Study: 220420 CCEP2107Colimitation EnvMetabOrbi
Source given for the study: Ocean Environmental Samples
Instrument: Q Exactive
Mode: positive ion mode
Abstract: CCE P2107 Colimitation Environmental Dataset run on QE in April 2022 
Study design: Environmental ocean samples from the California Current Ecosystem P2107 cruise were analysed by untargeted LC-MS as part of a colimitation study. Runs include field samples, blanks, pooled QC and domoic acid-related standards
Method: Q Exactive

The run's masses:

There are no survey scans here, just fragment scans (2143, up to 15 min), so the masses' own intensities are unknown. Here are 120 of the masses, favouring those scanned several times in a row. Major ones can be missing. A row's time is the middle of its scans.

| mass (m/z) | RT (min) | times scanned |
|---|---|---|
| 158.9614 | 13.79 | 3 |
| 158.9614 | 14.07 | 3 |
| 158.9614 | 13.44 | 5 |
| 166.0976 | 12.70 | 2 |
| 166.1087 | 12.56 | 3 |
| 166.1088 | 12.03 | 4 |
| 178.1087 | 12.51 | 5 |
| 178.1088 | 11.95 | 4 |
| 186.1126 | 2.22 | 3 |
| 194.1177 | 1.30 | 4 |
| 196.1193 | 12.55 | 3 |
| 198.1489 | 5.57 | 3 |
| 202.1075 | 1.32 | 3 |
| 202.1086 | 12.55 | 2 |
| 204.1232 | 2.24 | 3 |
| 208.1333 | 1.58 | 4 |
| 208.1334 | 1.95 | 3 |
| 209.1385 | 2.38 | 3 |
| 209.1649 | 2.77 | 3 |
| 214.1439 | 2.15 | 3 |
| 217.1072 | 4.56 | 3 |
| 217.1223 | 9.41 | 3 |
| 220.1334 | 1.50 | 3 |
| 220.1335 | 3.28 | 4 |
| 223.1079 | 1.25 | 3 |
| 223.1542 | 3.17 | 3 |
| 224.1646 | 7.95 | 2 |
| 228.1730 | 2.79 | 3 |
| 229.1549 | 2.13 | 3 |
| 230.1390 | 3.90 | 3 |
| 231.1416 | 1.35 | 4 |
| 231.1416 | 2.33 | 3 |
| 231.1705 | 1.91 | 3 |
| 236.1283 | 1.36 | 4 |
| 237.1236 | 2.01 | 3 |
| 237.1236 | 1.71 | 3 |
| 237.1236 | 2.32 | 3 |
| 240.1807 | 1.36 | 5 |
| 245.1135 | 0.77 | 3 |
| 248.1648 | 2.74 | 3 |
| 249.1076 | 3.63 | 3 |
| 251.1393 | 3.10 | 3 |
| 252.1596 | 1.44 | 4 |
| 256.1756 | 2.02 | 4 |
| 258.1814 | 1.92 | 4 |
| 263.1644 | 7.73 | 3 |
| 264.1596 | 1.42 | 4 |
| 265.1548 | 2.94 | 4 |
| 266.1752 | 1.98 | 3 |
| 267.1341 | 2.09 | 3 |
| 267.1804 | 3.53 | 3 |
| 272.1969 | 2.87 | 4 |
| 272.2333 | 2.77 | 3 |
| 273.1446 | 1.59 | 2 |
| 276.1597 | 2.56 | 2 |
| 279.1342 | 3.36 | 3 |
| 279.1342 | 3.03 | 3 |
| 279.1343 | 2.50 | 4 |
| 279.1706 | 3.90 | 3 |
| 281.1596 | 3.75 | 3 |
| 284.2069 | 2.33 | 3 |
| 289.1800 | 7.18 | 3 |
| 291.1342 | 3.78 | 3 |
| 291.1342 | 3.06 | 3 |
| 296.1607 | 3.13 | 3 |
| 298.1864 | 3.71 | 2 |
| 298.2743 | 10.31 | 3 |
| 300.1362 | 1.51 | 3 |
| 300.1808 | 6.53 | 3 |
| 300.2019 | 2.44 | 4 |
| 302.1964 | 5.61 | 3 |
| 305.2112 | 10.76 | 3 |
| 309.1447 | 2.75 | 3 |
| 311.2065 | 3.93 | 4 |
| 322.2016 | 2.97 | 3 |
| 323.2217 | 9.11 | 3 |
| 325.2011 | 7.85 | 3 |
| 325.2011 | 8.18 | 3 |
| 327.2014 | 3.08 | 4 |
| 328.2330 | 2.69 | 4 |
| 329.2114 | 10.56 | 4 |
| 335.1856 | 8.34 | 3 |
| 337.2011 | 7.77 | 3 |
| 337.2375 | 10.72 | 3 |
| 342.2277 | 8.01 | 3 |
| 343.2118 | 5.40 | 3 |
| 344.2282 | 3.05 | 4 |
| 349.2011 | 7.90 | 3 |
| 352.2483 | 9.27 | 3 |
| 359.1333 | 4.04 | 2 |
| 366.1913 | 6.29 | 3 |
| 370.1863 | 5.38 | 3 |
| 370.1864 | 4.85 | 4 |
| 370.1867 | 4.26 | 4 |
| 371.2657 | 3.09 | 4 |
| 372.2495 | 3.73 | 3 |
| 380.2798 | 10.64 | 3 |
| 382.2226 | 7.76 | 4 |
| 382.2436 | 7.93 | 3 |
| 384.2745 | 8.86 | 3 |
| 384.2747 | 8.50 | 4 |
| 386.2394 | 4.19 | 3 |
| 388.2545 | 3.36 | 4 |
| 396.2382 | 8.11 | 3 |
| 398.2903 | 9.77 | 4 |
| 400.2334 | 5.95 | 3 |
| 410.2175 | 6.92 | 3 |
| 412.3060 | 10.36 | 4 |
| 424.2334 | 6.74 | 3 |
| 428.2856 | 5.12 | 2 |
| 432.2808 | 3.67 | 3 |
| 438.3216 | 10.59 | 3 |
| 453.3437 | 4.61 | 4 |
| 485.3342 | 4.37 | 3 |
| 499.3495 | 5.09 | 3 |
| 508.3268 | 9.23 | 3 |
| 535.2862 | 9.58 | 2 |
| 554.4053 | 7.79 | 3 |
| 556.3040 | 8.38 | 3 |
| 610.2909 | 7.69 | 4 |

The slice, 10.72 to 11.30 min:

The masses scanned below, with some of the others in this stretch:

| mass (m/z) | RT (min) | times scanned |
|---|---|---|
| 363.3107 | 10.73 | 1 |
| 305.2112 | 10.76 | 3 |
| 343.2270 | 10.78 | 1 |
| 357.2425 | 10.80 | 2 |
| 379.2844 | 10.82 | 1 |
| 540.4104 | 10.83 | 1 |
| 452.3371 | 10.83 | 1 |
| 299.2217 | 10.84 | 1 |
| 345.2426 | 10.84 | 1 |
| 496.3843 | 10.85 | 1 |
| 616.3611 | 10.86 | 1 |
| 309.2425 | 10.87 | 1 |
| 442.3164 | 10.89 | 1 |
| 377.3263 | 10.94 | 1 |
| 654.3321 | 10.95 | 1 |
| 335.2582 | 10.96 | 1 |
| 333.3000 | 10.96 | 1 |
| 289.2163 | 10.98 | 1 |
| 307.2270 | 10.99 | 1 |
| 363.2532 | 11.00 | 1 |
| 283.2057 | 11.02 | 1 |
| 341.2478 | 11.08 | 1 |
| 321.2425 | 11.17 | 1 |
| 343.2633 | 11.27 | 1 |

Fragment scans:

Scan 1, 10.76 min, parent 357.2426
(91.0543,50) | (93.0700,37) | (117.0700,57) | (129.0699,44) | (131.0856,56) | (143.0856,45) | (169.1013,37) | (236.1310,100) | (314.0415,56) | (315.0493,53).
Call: Ion formula probably C23H33O3+. A better scan would help confirm this.
Peak formulas, by exact mass: m/z 91.0543 C7H7+ | m/z 93.0700 C7H9+ | m/z 117.0700 C9H9+ | m/z 129.0699 C10H9+ | m/z 131.0856 C10H11+ | m/z 143.0856 C11H11+ | m/z 169.1013 C13H13+

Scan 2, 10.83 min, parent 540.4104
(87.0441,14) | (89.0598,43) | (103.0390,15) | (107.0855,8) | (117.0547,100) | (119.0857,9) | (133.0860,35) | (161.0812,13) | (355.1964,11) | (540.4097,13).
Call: [M+NH4]+ of C27H54O9; probably CCCCCCCCCCCCOCCOCCOCCOCCOCCOCCOCC(=O)OC or a near isomer. Class: Carboxylic acids and derivatives.
Peak formulas, by exact mass: m/z 87.0441 C4H7O2+ | m/z 89.0598 C4H9O2+ | m/z 103.0390 C4H7O3+ | m/z 107.0855 C8H11+ | m/z 117.0547 C5H9O3+ | m/z 119.0857 C9H11+ | m/z 161.0812 C7H13O4+ | m/z 355.1964 C15H31O9+ | m/z 540.4097 precursor

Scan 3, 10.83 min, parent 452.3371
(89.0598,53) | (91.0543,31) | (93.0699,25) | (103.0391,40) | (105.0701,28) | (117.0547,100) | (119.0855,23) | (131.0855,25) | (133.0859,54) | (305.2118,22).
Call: Likely formula C26H42O5 ([M+NH4]+, ion C26H46NO5+).
Peak formulas, by exact mass: m/z 91.0543 C7H7+ | m/z 93.0699 C7H9+ | m/z 103.0391 C4H7O3+ | m/z 105.0701 C8H9+ | m/z 117.0547 C5H9O3+ | m/z 119.0855 C9H11+ | m/z 131.0855 C10H11+ | m/z 305.2118 C19H29O3+

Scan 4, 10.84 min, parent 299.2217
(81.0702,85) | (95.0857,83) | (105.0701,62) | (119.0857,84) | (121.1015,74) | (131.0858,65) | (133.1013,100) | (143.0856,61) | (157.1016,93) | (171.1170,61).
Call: Ion formula C17H31O4+; adduct and structure open. This ion alone may not settle the call.
Peak formulas, by exact mass: m/z 81.0702 C6H9+ | m/z 95.0857 C7H11+ | m/z 105.0701 C8H9+ | m/z 119.0857 C9H11+ | m/z 131.0858 C10H11+ | m/z 143.0856 C11H11+ | m/z 157.1016 C12H13+

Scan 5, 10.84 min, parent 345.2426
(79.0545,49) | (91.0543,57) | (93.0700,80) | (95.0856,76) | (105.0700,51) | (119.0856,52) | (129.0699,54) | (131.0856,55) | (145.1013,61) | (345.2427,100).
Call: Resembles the [M+H]+ spectrum of Corticosterone (CC12CCC(=O)C=C1CCC1C2C(O)CC2(C)C(C(=O)CO)CCC12, m/z 347.2217); the precursor differs by +CH2 -O. Ion C22H33O3+, neutral C22H32O3. The formula is firmer than the structure.
Peak formulas, by exact mass: m/z 79.0545 C6H7+ | m/z 91.0543 C7H7+ | m/z 93.0700 C7H9+ | m/z 95.0856 C7H11+ | m/z 105.0700 C8H9+ | m/z 119.0856 C9H11+ | m/z 129.0699 C10H9+ | m/z 131.0856 C10H11+ | m/z 345.2427 precursor

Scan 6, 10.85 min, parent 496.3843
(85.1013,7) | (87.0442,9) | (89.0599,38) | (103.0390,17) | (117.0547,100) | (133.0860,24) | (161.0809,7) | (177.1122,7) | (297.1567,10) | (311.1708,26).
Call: Likely formula C25H50O8 ([M+NH4]+, ion C25H54NO8+).
Peak formulas, by exact mass: m/z 85.1013 C6H13+ | m/z 87.0442 C4H7O2+ | m/z 89.0599 C4H9O2+ | m/z 103.0390 C4H7O3+ | m/z 117.0547 C5H9O3+ | m/z 161.0809 C7H13O4+ | m/z 177.1122 C8H17O4+ | m/z 311.1708 C13H27O8+
Ranked candidates for C25H50O8 [M+NH4]+: CCCCCCCCCCCCOCCOCCOCCOCCOCCOCC(=O)OC (0.18) | something else (0.82)

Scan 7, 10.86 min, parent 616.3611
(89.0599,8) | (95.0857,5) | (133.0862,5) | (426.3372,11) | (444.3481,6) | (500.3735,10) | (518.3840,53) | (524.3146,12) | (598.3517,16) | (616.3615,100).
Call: Precursor loses H2O to 598.3517, H3PO4 to 518.3840. Ranked ion formulas (unconfirmed): C31H55NO9P+, score 0.86. If right, neutral C31H54NO9P, [M+H]+. Under C31H55NO9P+: assigned product ions: 598.3517 C31H53NO8P+, 524.3146 C28H47NO6P+, 518.3840 C31H52NO5+, 444.3481 C28H46NO3+, 426.3372 C28H44NO2+, 95.0857 C7H11+. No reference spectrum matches.

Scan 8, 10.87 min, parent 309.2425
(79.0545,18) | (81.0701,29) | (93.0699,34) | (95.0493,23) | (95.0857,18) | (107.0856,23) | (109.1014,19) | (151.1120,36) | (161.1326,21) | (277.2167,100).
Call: Likely the lipid FA 18:3;O methyl ester (C19H32O3, [M+H]+).
Peak formulas, by exact mass: m/z 79.0545 C6H7+ | m/z 81.0701 C6H9+ | m/z 93.0699 C7H9+ | m/z 95.0493 C6H7O+ | m/z 95.0857 C7H11+ | m/z 107.0856 C8H11+ | m/z 109.1014 C8H13+ | m/z 151.1120 C10H15O+ | m/z 161.1326 C12H17+ | m/z 277.2167 C18H29O2+ (loss of CH4O)

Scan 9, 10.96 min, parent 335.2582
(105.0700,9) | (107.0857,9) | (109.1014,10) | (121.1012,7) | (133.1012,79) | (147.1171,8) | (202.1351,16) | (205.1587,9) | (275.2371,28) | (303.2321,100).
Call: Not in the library, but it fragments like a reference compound (C=C1CCC2C(C)(C)CCCC2(C)C1CCC(=CC(=O)OC)COC(C)=O) offset by -42.0106 = -C2H2O. Likely C21H34O3, observed as [M+H]+. Treat the relationship as a lead only.
Peak formulas, by exact mass: m/z 105.0700 C8H9+ | m/z 107.0857 C8H11+ | m/z 109.1014 C8H13+ | m/z 147.1171 C11H15+ | m/z 205.1587 C14H21O+ | m/z 275.2371 C19H31O+ (loss of C2H4O2) | m/z 303.2321 C20H31O2+ (loss of CH4O)

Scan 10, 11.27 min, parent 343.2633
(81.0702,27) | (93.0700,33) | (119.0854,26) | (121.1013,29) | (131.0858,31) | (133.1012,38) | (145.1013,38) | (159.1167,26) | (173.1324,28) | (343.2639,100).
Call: Ion formula C23H35O2+; adduct and structure open. Class: Fatty Acyls.
Peak formulas, by exact mass: m/z 81.0702 C6H9+ | m/z 93.0700 C7H9+ | m/z 119.0854 C9H11+ | m/z 131.0858 C10H11+ | m/z 159.1167 C12H15+ | m/z 173.1324 C13H17+ | m/z 343.2639 precursor

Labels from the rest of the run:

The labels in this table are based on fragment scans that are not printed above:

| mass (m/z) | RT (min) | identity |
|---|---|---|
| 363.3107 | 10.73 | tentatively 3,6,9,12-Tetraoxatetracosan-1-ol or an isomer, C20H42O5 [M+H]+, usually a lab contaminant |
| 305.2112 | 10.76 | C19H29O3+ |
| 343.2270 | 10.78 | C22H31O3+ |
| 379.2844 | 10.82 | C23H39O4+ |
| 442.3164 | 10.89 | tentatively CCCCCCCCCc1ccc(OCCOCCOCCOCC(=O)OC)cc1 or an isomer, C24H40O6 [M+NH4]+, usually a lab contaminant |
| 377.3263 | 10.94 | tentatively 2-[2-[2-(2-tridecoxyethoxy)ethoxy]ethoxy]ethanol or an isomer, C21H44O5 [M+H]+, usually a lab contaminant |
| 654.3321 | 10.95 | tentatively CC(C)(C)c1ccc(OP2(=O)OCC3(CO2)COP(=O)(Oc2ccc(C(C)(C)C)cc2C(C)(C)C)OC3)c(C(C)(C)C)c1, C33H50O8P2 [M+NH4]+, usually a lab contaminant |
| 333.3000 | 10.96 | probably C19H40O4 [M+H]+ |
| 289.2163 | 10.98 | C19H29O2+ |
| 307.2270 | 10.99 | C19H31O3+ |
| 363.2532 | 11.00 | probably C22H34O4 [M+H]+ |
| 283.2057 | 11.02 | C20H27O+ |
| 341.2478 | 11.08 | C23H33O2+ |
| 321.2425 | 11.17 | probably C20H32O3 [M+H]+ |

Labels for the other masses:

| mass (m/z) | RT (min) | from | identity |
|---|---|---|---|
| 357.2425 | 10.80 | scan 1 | tentatively C23H33O3+ |
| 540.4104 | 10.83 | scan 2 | likely CCCCCCCCCCCCOCCOCCOCCOCCOCCOCCOCC(=O)OC or an isomer, C27H54O9 [M+NH4]+, usually a lab contaminant |
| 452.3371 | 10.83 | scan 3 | probably C26H42O5 [M+NH4]+ |
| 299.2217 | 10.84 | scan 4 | probably C17H31O4+ |
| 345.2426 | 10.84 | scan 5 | probably C22H32O3 [M+H]+ |
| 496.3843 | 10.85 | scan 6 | probably C25H50O8 [M+NH4]+ |
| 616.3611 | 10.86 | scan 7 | unknown |
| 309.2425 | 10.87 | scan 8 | likely FA 18:3;O methyl ester, C19H32O3 [M+H]+ |
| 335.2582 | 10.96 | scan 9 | probably C21H34O3 [M+H]+ |
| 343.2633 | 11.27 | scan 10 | C23H35O2+ |